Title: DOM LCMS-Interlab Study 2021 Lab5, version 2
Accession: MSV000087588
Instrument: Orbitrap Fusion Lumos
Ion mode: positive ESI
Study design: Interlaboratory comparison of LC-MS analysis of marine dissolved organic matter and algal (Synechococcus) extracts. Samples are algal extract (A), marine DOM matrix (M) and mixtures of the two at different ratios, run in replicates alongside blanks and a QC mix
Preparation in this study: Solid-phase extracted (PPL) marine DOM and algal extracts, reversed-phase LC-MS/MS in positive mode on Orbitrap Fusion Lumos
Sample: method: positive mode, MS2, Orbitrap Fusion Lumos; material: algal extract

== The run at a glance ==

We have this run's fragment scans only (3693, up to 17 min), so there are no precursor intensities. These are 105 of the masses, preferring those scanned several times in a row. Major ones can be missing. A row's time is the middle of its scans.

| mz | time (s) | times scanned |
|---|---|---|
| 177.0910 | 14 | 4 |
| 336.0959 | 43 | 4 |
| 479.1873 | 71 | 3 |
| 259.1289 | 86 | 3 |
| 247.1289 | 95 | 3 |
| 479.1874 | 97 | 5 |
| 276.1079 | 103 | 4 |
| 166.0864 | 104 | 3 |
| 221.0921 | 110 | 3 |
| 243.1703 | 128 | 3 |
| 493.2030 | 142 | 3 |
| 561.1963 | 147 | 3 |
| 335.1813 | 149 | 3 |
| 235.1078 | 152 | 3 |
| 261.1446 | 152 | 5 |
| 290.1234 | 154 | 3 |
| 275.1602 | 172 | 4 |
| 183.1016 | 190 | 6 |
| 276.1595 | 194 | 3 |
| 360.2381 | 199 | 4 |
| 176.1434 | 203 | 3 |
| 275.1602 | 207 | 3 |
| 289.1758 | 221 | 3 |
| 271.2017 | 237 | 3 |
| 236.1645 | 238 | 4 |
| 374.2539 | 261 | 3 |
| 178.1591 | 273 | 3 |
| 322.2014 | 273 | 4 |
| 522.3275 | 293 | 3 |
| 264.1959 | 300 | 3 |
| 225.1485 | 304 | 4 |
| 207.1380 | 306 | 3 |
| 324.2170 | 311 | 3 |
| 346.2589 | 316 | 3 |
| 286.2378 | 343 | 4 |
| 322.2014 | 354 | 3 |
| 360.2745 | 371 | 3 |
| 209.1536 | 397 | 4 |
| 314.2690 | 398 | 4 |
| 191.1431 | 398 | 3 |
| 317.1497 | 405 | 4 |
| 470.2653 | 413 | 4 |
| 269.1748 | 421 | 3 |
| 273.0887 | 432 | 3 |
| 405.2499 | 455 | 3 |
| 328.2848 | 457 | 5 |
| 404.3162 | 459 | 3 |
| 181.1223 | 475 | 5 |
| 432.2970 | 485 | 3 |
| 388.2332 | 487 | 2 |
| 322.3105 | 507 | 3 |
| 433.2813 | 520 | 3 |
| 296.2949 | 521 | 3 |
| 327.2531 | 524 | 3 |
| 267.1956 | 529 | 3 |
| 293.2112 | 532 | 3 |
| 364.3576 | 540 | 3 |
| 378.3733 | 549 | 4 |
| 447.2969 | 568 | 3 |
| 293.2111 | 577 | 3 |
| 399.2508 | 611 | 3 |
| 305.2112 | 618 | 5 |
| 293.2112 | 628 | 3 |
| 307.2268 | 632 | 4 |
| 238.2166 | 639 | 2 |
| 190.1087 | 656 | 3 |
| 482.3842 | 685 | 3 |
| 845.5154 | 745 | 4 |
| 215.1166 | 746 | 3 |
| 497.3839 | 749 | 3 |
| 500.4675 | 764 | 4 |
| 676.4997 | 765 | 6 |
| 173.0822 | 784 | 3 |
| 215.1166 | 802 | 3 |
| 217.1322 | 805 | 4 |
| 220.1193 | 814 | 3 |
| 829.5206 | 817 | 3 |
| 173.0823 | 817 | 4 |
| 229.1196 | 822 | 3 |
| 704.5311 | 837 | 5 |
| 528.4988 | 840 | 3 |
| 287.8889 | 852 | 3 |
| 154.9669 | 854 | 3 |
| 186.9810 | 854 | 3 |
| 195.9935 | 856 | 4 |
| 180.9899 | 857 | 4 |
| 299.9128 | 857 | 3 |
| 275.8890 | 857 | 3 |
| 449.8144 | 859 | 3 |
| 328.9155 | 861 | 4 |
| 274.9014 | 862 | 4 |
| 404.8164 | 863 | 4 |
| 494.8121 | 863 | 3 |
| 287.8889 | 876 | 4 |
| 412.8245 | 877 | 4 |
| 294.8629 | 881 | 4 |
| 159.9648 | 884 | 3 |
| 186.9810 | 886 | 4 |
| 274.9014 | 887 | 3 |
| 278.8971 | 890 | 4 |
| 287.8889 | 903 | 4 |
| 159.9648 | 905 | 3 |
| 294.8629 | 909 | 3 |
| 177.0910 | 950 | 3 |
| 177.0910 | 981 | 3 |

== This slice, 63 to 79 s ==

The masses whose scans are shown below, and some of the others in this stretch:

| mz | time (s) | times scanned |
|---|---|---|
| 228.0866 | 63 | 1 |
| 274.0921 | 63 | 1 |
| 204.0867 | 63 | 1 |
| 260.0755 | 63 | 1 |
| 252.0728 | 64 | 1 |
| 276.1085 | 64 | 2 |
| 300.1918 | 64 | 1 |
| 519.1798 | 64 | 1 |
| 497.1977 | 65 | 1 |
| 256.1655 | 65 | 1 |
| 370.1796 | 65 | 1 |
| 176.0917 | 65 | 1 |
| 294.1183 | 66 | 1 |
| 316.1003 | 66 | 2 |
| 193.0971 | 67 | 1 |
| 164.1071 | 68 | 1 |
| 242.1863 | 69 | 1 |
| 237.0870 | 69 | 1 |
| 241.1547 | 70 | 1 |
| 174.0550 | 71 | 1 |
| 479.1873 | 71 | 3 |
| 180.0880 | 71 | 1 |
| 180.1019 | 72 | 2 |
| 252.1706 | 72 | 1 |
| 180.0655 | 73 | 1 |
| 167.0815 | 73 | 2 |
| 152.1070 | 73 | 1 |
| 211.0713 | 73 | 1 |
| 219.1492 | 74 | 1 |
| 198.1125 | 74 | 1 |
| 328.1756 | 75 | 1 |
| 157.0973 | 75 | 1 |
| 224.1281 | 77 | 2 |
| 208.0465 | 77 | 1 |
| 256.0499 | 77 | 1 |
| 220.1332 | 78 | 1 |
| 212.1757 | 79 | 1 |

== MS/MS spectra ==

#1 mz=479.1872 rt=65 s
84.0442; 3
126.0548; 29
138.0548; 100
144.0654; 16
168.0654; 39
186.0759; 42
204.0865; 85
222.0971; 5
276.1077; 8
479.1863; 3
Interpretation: [M+H-H2O]+ of C19H32N2O13; probably (NAG)(NAM)-None, CC(=O)NC1C(OC2C(CO)OC(O)C(NC(C)=O)C2OC(C)C(=O)O)OC(CO)C(O)C1O or a near isomer. Class: Organooxygen compounds.
Candidates, with the chance of each:
  (NAG)(NAM)-None, CC(=O)NC1C(OC2C(CO)OC(O)C(NC(C)=O)C2OC(C)C(=O)O)OC(CO)C(O)C1O as [M+H-H2O]+ 48%
  (NAG)(anNAM)-None, CC(=O)NC1C(OC2C3COC(O3)C(NC(C)=O)C2OC(C)C(=O)O)OC(CO)C(O)C1O as [M+H]+ 7%
  beta-MurNAc-(1->4)-GlcpNAc, CC(=O)NC1C(O)OC(CO)C(OC2OC(CO)C(O)C(OC(C)C(=O)O)C2NC(C)=O)C1O as [M+H-H2O]+ 7%
  CC(=O)NC1C(OC(=O)C(C)OC2C(O)C(CO)OC(O)C2NC(C)=O)OC(CO)C(O)C1O as [M+H-H2O]+ 3%
  other 35%
Annotated peaks:
  m/z 126.0548 C6H8NO2+
  m/z 138.0548 C7H8NO2+
  m/z 144.0654 C6H10NO3+
  m/z 168.0654 C8H10NO3+
  m/z 186.0759 C8H12NO4+
  m/z 204.0865 C8H14NO5+
  m/z 222.0971 C8H16NO6+
  m/z 276.1077 C11H18NO7+
  m/z 479.1863 C19H31N2O12+ (precursor)

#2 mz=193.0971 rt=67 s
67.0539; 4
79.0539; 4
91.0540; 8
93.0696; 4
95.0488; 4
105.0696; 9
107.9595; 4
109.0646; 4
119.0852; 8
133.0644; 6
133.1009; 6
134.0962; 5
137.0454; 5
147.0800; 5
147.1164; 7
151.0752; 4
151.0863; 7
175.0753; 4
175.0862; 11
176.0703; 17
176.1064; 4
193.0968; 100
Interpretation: Ion formula C10H13N2O2+; adduct and structure open.
Annotated peaks:
  m/z 67.0539 C5H7+ (loss of C5H6N2O2)
  m/z 79.0539 C6H7+ (loss of C4H6N2O2)
  m/z 91.0540 C7H7+ (loss of C3H6N2O2)
  m/z 93.0696 C7H9+ (loss of C3H4N2O2)
  m/z 95.0488 C6H7O+ (loss of C4H6N2O)
  m/z 105.0696 C8H9+ (loss of C2H4N2O2)
  m/z 109.0646 C7H9O+ (loss of C3H4N2O)
  m/z 119.0852 C9H11+ (loss of CH2N2O2)
  m/z 133.0644 C9H9O+ (loss of CH4N2O)
  m/z 134.0962 C9H12N+ (loss of CHNO2)
  m/z 151.0752 C9H11O2+ (loss of CH2N2)
  m/z 151.0863 C8H11N2O+ (loss of C2H2O)
  m/z 175.0862 C10H11N2O+ (loss of H2O)
  m/z 176.0703 C10H10NO2+ (loss of NH3)
  m/z 193.0968 C10H13N2O2+ (precursor)

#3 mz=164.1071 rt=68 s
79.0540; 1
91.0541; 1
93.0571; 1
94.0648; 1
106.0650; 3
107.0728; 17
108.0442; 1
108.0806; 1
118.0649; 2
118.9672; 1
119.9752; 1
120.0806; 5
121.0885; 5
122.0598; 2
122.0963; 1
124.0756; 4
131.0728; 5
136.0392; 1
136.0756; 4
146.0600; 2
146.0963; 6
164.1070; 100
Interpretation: Ion formula C10H14NO+; adduct and structure open.
Annotated peaks:
  m/z 91.0541 C7H7+ (loss of C3H7NO)
  m/z 94.0648 C6H8N+ (loss of C4H6O)
  m/z 106.0650 C7H8N+ (loss of C3H6O)
  m/z 107.0728 C7H9N+•
  m/z 108.0806 C7H10N+ (loss of C3H4O)
  m/z 118.0649 C8H8N+ (loss of C2H6O)
  m/z 120.0806 C8H10N+ (loss of C2H4O)
  m/z 121.0885 C8H11N+•
  m/z 122.0598 C7H8NO+ (loss of C3H6)
  m/z 122.0963 C8H12N+ (loss of C2H2O)
  m/z 124.0756 C7H10NO+ (loss of C3H4)
  m/z 131.0728 C9H9N+•
  m/z 136.0756 C8H10NO+ (loss of C2H4)
  m/z 146.0963 C10H12N+ (loss of H2O)
  m/z 164.1070 C10H14NO+ (precursor)

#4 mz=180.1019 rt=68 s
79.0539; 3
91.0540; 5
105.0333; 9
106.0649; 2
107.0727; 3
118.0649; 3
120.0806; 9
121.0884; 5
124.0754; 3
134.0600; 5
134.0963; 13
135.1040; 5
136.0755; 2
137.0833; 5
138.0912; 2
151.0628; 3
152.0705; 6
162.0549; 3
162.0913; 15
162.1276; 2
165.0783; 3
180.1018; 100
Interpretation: Ion formula C10H14NO2+; adduct and structure open.
Annotated peaks:
  m/z 79.0539 C6H7+ (loss of C4H7NO2)
  m/z 91.0540 C7H7+ (loss of C3H7NO2)
  m/z 105.0333 C7H5O+ (loss of C3H9NO)
  m/z 106.0649 C7H8N+ (loss of C3H6O2)
  m/z 107.0727 C7H9N+•
  m/z 118.0649 C8H8N+ (loss of C2H6O2)
  m/z 120.0806 C8H10N+ (loss of C2H4O2)
  m/z 121.0884 C8H11N+•
  m/z 124.0754 C7H10NO+ (loss of C3H4O)
  m/z 134.0600 C8H8NO+ (loss of C2H6O)
  m/z 134.0963 C9H12N+ (loss of CH2O2)
  m/z 135.1040 C9H13N+•
  m/z 136.0755 C8H10NO+ (loss of C2H4O)
  m/z 137.0833 C8H11NO+•
  m/z 138.0912 C8H12NO+ (loss of C2H2O)
  m/z 151.0628 C8H9NO2+•
  m/z 152.0705 C8H10NO2+ (loss of C2H4)
  m/z 162.0913 C10H12NO+ (loss of H2O)
  m/z 165.0783 C9H11NO2+•
  m/z 180.1018 C10H14NO2+ (precursor)

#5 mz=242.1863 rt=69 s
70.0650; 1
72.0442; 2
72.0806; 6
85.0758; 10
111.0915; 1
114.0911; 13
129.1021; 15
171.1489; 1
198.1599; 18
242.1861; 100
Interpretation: Formula candidates: C12H24N3O2+ 0.87. Assuming C12H24N3O2+: assigned product ions: 198.1599 C10H20N3O+, 171.1489 C9H19N2O+, 129.1021 C6H13N2O+, 114.0911 C6H12NO+, 111.0915 C6H11N2+, 85.0758 C4H9N2+, 72.0806 C4H10N+, 72.0442 C3H6NO+, 70.0650 C4H8N+.

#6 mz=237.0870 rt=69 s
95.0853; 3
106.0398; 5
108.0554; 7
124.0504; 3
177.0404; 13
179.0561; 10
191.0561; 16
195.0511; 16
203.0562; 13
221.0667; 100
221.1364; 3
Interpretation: By mass alone: 108.0554 C5H6N3+, 106.0398 C5H4N3+.

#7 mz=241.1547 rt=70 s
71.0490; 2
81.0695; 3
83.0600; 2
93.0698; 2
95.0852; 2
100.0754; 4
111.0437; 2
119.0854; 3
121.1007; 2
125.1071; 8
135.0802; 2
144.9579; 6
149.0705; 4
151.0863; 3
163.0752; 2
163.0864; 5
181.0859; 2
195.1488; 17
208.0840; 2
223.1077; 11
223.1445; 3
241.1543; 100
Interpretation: Ion C12H21N2O3+, likely [M+H]+ of C12H20N2O3; structure open.
Annotated peaks:
  m/z 71.0490 C4H7O+ (loss of C8H14N2O2)
  m/z 81.0695 C6H9+ (loss of C6H12N2O3)
  m/z 83.0600 C4H7N2+ (loss of C8H14O3)
  m/z 93.0698 C7H9+ (loss of C5H12N2O3)
  m/z 95.0852 C7H11+ (loss of C5H10N2O3)
  m/z 100.0754 C5H10NO+ (loss of C7H11NO2)
  m/z 111.0437 C6H7O2+ (loss of C6H14N2O)
  m/z 119.0854 C9H11+ (loss of C3H10N2O3)
  m/z 121.1007 C9H13+ (loss of C3H8N2O3)
  m/z 125.1071 C7H13N2+ (loss of C5H8O3)
  m/z 135.0802 C9H11O+ (loss of C3H10N2O2)
  m/z 151.0863 C8H11N2O+ (loss of C4H10O2)
  m/z 163.0752 C10H11O2+
  m/z 163.0864 C9H11N2O+
  m/z 181.0859 C10H13O3+ (loss of C2H8N2)
  m/z 195.1488 C11H19N2O+ (loss of CH2O2)
  m/z 223.1445 C12H19N2O2+ (loss of H2O)
  m/z 241.1543 C12H21N2O3+ (precursor)

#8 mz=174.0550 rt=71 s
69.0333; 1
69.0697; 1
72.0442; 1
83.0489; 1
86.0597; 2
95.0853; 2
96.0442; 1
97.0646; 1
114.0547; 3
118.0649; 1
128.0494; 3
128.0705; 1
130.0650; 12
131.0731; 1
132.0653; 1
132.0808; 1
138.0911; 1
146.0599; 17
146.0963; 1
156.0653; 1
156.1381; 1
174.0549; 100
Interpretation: [M+H]+ of C10H7NO2; best candidate, uncertain: Quinoline-3-carboxylic acid, O=C(O)c1cnc2ccccc2c1. Class: Quinolines and derivatives.
Candidates for C10H7NO2 [M+H]+, with the chance of each:
  Quinoline-3-carboxylic acid, O=C(O)c1cnc2ccccc2c1 58%
  4-quinolinecarboxylic acid, O=C(O)c1ccnc2ccccc12 7%
  isoquinolin-4-yl formate, O=COc1cncc2ccccc12 5%
  other 30%
Annotated peaks:
  m/z 69.0333 C4H5O+ (loss of C6H3NO)
  m/z 118.0649 C8H8N+ (loss of C2O2)
  m/z 128.0494 C9H6N+ (loss of CH2O2)
  m/z 130.0650 C9H8N+ (loss of CO2)
  m/z 146.0599 C9H8NO+ (loss of CO)
  m/z 174.0549 C10H8NO2+ (precursor)

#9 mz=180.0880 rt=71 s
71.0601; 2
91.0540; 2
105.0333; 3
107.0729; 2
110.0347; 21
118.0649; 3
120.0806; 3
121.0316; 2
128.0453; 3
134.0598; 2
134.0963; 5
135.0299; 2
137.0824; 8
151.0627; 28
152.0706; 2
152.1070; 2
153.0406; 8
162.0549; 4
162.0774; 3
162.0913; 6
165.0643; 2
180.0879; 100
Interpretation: Ion formula C7H10N5O+; adduct and structure open. A better scan would help confirm this.

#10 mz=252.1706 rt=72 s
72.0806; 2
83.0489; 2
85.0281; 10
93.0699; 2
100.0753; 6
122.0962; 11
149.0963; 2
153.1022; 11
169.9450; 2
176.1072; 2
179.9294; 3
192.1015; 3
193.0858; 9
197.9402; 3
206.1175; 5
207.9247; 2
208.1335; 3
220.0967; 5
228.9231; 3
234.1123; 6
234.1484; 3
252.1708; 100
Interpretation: Best ion formula, uncertain: C13H22N3O2+. The call may need more than this one scan.
Annotated peaks:
  m/z 72.0806 C4H10N+ (loss of C9H12N2O2)
  m/z 83.0489 C5H7O+ (loss of C8H15N3O)
  m/z 85.0281 C4H5O2+ (loss of C9H17N3)
  m/z 93.0699 C7H9+ (loss of C6H13N3O2)
  m/z 100.0753 C5H10NO+ (loss of C8H12N2O)
  m/z 122.0962 C8H12N+ (loss of C5H10N2O2)
  m/z 149.0963 C10H13O+ (loss of C3H9N3O)
  m/z 153.1022 C8H13N2O+ (loss of C5H9NO)
  m/z 176.1072 C11H14NO+ (loss of C2H8N2O)
  m/z 192.1015 C11H14NO2+ (loss of C2H8N2)
  m/z 206.1175 C12H16NO2+ (loss of CH6N2)
  m/z 208.1335 C12H18NO2+ (loss of CH4N2)
  m/z 252.1708 C13H22N3O2+ (precursor)

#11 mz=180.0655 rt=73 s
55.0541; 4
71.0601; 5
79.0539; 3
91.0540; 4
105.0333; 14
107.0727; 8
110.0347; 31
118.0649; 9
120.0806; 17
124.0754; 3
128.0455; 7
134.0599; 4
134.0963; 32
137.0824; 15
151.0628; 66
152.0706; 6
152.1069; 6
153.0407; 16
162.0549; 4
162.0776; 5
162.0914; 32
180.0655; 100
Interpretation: Ion C9H10NO3+, likely [M+H]+ of C9H9NO3; structure open.

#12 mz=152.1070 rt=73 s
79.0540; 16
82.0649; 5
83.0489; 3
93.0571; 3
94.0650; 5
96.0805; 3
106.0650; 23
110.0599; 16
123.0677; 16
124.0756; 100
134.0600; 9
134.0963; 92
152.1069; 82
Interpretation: Ion C9H14NO+, likely [M+H]+ of C9H13NO; structure open.
Annotated peaks:
  m/z 79.0540 C6H7+ (loss of C3H7NO)
  m/z 82.0649 C5H8N+ (loss of C4H6O)
  m/z 94.0650 C6H8N+ (loss of C3H6O)
  m/z 106.0650 C7H8N+ (loss of C2H6O)
  m/z 110.0599 C6H8NO+ (loss of C3H6)
  m/z 123.0677 C7H9NO+•
  m/z 124.0756 C7H10NO+ (loss of C2H4)
  m/z 134.0963 C9H12N+ (loss of H2O)
  m/z 152.1069 C9H14NO+ (precursor)

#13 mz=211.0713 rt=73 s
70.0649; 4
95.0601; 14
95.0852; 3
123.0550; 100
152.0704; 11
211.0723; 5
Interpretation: Best ion formula, uncertain: C9H11N2O4+.
Annotated peaks:
  m/z 95.0601 C5H7N2+ (loss of C4H4O4)
  m/z 123.0550 C6H7N2O+ (loss of C3H4O3)
  m/z 152.0704 C8H10NO2+ (loss of CHNO2)
  m/z 211.0723 C9H11N2O4+ (precursor)

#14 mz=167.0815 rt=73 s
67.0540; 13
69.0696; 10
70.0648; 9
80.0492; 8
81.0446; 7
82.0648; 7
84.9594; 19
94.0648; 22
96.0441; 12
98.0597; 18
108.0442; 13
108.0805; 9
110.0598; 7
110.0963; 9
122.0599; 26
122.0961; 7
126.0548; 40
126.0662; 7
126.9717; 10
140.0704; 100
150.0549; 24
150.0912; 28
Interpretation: Ion formula C8H11N2O2+; adduct and structure open.
Annotated peaks:
  m/z 67.0540 C5H7+ (loss of C3H4N2O2)
  m/z 69.0696 C5H9+ (loss of C3H2N2O2)
  m/z 70.0648 C4H8N+ (loss of C4H3NO2)
  m/z 80.0492 C5H6N+ (loss of C3H5NO2)
  m/z 81.0446 C4H5N2+ (loss of C4H6O2)
  m/z 82.0648 C5H8N+ (loss of C3H3NO2)
  m/z 94.0648 C6H8N+ (loss of C2H3NO2)
  m/z 96.0441 C5H6NO+ (loss of C3H5NO)
  m/z 98.0597 C5H8NO+ (loss of C3H3NO)
  m/z 108.0442 C6H6NO+ (loss of C2H5NO)
  m/z 108.0805 C7H10N+ (loss of CHNO2)
  m/z 110.0598 C6H8NO+ (loss of C2H3NO)
  m/z 122.0599 C7H8NO+ (loss of CH3NO)
  m/z 126.0548 C6H8NO2+ (loss of C2H3N)
  m/z 140.0704 C7H10NO2+ (loss of HCN)
  m/z 150.0549 C8H8NO2+ (loss of NH3)

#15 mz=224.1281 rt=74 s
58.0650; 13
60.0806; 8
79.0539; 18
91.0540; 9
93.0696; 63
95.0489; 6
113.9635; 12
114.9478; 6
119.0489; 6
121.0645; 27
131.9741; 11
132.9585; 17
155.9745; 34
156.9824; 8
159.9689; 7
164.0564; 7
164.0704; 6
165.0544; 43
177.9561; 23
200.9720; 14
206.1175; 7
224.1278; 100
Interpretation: Best ion formula, uncertain: C12H18NO3+.
Annotated peaks:
  m/z 58.0650 C3H8N+ (loss of C9H10O3)
  m/z 60.0806 C3H10N+ (loss of C9H8O3)
  m/z 79.0539 C6H7+ (loss of C6H11NO3)
  m/z 91.0540 C7H7+ (loss of C5H11NO3)
  m/z 93.0696 C7H9+ (loss of C5H9NO3)
  m/z 95.0489 C6H7O+ (loss of C6H11NO2)
  m/z 119.0489 C8H7O+ (loss of C4H11NO2)
  m/z 121.0645 C8H9O+ (loss of C4H9NO2)
  m/z 164.0704 C9H10NO2+ (loss of C3H8O)
  m/z 165.0544 C9H9O3+ (loss of C3H9N)
  m/z 206.1175 C12H16NO2+ (loss of H2O)
  m/z 224.1278 C12H18NO3+ (precursor)

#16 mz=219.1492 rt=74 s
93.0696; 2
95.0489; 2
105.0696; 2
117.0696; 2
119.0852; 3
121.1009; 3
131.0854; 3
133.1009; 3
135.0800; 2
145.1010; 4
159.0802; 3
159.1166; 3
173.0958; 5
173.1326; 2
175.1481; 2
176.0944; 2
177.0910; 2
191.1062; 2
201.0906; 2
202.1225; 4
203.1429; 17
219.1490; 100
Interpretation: Best ion formula, uncertain: C13H19N2O+.
Annotated peaks:
  m/z 93.0696 C7H9+ (loss of C6H10N2O)
  m/z 95.0489 C6H7O+ (loss of C7H12N2)
  m/z 105.0696 C8H9+ (loss of C5H10N2O)
  m/z 117.0696 C9H9+ (loss of C4H10N2O)
  m/z 119.0852 C9H11+ (loss of C4H8N2O)
  m/z 121.1009 C9H13+ (loss of C4H6N2O)
  m/z 131.0854 C10H11+ (loss of C3H8N2O)
  m/z 133.1009 C10H13+ (loss of C3H6N2O)
  m/z 135.0800 C9H11O+ (loss of C4H8N2)
  m/z 145.1010 C11H13+ (loss of C2H6N2O)
  m/z 159.0802 C11H11O+ (loss of C2H8N2)
  m/z 159.1166 C12H15+ (loss of CH4N2O)
  m/z 173.0958 C12H13O+ (loss of CH6N2)
  m/z 202.1225 C13H16NO+ (loss of NH3)
  m/z 219.1490 C13H19N2O+ (precursor)

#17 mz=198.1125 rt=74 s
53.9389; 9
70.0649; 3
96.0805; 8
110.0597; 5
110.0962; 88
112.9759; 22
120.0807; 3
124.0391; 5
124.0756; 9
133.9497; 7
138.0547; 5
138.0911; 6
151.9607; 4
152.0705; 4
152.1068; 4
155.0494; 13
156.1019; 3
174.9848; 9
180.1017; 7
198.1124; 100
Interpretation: Ion formula C10H16NO3+; adduct and structure open.
Annotated peaks:
  m/z 96.0805 C6H10N+ (loss of C4H6O3)
  m/z 110.0597 C6H8NO+ (loss of C4H8O2)
  m/z 110.0962 C7H12N+ (loss of C3H4O3)
  m/z 124.0391 C6H6NO2+ (loss of C4H10O)
  m/z 124.0756 C7H10NO+ (loss of C3H6O2)
  m/z 138.0547 C7H8NO2+ (loss of C3H8O)
  m/z 138.0911 C8H12NO+ (loss of C2H4O2)
  m/z 152.0705 C8H10NO2+ (loss of C2H6O)
  m/z 152.1068 C9H14NO+ (loss of CH2O2)
  m/z 180.1017 C10H14NO2+ (loss of H2O)
  m/z 198.1124 C10H16NO3+ (precursor)

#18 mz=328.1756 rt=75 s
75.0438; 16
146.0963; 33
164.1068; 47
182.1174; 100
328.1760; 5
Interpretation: Ion formula C16H26NO6+; adduct and structure open.
Annotated peaks:
  m/z 75.0438 C3H7O2+
  m/z 146.0963 C10H12N+ (loss of C6H14O6)
  m/z 164.1068 C10H14NO+ (loss of C6H12O5)
  m/z 182.1174 C10H16NO2+ (loss of C6H10O4)
  m/z 328.1760 C16H26NO6+ (precursor)

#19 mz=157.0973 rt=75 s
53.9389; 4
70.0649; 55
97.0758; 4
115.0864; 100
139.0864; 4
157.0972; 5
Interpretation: Ion C7H13N2O2+, likely [M+H]+ of C7H12N2O2; structure open.
Candidates for C7H12N2O2 [M+H]+, with the chance of each:
  CC(=O)NC1CCCNC1=O 33%
  other 67%
Annotated peaks:
  m/z 70.0649 C4H8N+ (loss of C3H5NO2)
  m/z 97.0758 C5H9N2+ (loss of C2H4O2)
  m/z 115.0864 C5H11N2O+ (loss of C2H2O)
  m/z 157.0972 C7H13N2O2+ (precursor)

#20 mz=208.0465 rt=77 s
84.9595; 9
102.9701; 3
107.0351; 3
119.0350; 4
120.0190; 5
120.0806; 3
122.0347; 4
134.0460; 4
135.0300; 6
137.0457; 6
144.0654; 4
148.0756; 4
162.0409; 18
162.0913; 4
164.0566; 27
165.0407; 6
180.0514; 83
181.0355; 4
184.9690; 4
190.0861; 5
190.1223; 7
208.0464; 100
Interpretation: [M+H]+ of C7H5N5O3; best candidate, uncertain: Pterin-6-carboxylic acid, N=c1nc(O)c2nc(C(=O)O)cnc2[nH]1. Class: Pteridines and derivatives.
Candidates for C7H5N5O3 [M+H]+, with the chance of each:
  Pterin-6-carboxylic acid, N=c1nc(O)c2nc(C(=O)O)cnc2[nH]1 55%
  2-amino-4-hydroxypteridine-7-carboxylic acid, Nc1nc(O)c2ncc(C(=O)O)nc2n1 25%
  other 20%
Annotated peaks:
  m/z 119.0350 C5H3N4+ (loss of C2H3NO3)
  m/z 122.0347 C5H4N3O+ (loss of C2H2N2O2)
  m/z 134.0460 C5H4N5+ (loss of C2H2O3)
  m/z 135.0300 C5H3N4O+ (loss of C2H3NO2)
  m/z 137.0457 C5H5N4O+ (loss of C2HNO2)
  m/z 162.0409 C6H4N5O+ (loss of CH2O2)
  m/z 164.0566 C6H6N5O+ (loss of CO2)
  m/z 165.0407 C6H5N4O2+ (loss of HNCO)
  m/z 180.0514 C6H6N5O2+ (loss of CO)
  m/z 181.0355 C6H5N4O3+ (loss of HCN)
  m/z 208.0464 C7H6N5O3+ (precursor)

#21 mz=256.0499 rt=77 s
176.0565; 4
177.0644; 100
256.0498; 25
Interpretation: Ion C8H10N5O3S+; neutral C8H9N5O3S, RDBE 7; structure open.
Annotated peaks:
  m/z 176.0565 C7H6N5O+ (loss of CH4O2S)
  m/z 177.0644 C7H7N5O+•
  m/z 256.0498 C8H10N5O3S+ (precursor)

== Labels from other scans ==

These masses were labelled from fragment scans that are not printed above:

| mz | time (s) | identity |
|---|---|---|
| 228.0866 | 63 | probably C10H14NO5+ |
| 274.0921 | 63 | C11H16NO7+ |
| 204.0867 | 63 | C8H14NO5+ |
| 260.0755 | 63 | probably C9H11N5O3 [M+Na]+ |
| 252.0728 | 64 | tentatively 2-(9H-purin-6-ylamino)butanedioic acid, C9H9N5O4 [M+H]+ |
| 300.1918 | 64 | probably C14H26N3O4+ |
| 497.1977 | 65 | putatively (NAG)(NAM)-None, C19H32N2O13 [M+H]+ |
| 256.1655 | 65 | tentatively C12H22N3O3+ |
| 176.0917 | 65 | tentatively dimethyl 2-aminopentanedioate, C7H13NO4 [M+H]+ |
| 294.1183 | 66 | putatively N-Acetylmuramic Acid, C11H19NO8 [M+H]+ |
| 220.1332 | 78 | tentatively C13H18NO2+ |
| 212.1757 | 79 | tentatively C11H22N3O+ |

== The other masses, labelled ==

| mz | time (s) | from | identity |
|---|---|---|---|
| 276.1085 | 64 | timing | probably [M+H-H2O]+ of the molecule that gives 294.1183 (putatively N-Acetylmuramic Acid) |
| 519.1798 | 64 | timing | probably [M+Na]+ of the molecule that gives 497.1977 (putatively (NAG)(NAM)-None) |
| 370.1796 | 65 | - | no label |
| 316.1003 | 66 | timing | probably [M+Na]+ of the molecule that gives 294.1183 (putatively N-Acetylmuramic Acid) |
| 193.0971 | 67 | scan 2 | C10H13N2O2+ |
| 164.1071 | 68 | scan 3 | C10H14NO+ |
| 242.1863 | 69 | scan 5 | no label |
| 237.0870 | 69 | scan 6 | no label |
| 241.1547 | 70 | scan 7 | probably C12H20N2O3 [M+H]+ |
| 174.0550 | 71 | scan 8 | tentatively Quinoline-3-carboxylic acid, C10H7NO2 [M+H]+ |
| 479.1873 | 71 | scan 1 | likely (NAG)(NAM)-None or an isomer, C19H32N2O13 [M+H-H2O]+ |
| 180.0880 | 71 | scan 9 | probably C7H10N5O+ |
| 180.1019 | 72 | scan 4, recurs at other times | C10H14NO2+ (perhaps background, or a peak's tail) |
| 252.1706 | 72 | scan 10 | tentatively C13H22N3O2+ |
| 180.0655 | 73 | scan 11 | probably C9H9NO3 [M+H]+ |
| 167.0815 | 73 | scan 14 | C8H11N2O2+ |
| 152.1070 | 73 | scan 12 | probably C9H13NO [M+H]+ |
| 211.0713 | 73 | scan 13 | tentatively C9H11N2O4+ |
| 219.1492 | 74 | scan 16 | tentatively C13H19N2O+ |
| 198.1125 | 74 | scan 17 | C10H16NO3+ |
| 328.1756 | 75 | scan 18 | C16H26NO6+ |
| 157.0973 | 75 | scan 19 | probably C7H12N2O2 [M+H]+ |
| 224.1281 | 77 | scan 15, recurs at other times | tentatively C12H18NO3+ (perhaps background, or a peak's tail) |
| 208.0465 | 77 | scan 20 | tentatively Pterin-6-carboxylic acid, C7H5N5O3 [M+H]+ |
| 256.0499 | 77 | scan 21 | C8H10N5O3S+ |

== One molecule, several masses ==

- At 65 s, 2 masses probably come from one molecule, putatively (NAG)(NAM)-None (C19H32N2O13): 497.1977 [M+H]+ and 519.1798 [M+Na]+.
- At 66 s, 3 masses probably come from one molecule, putatively N-Acetylmuramic Acid (C11H19NO8): 294.1183 [M+H]+, 316.1003 [M+Na]+ and 276.1085 [M+H-H2O]+.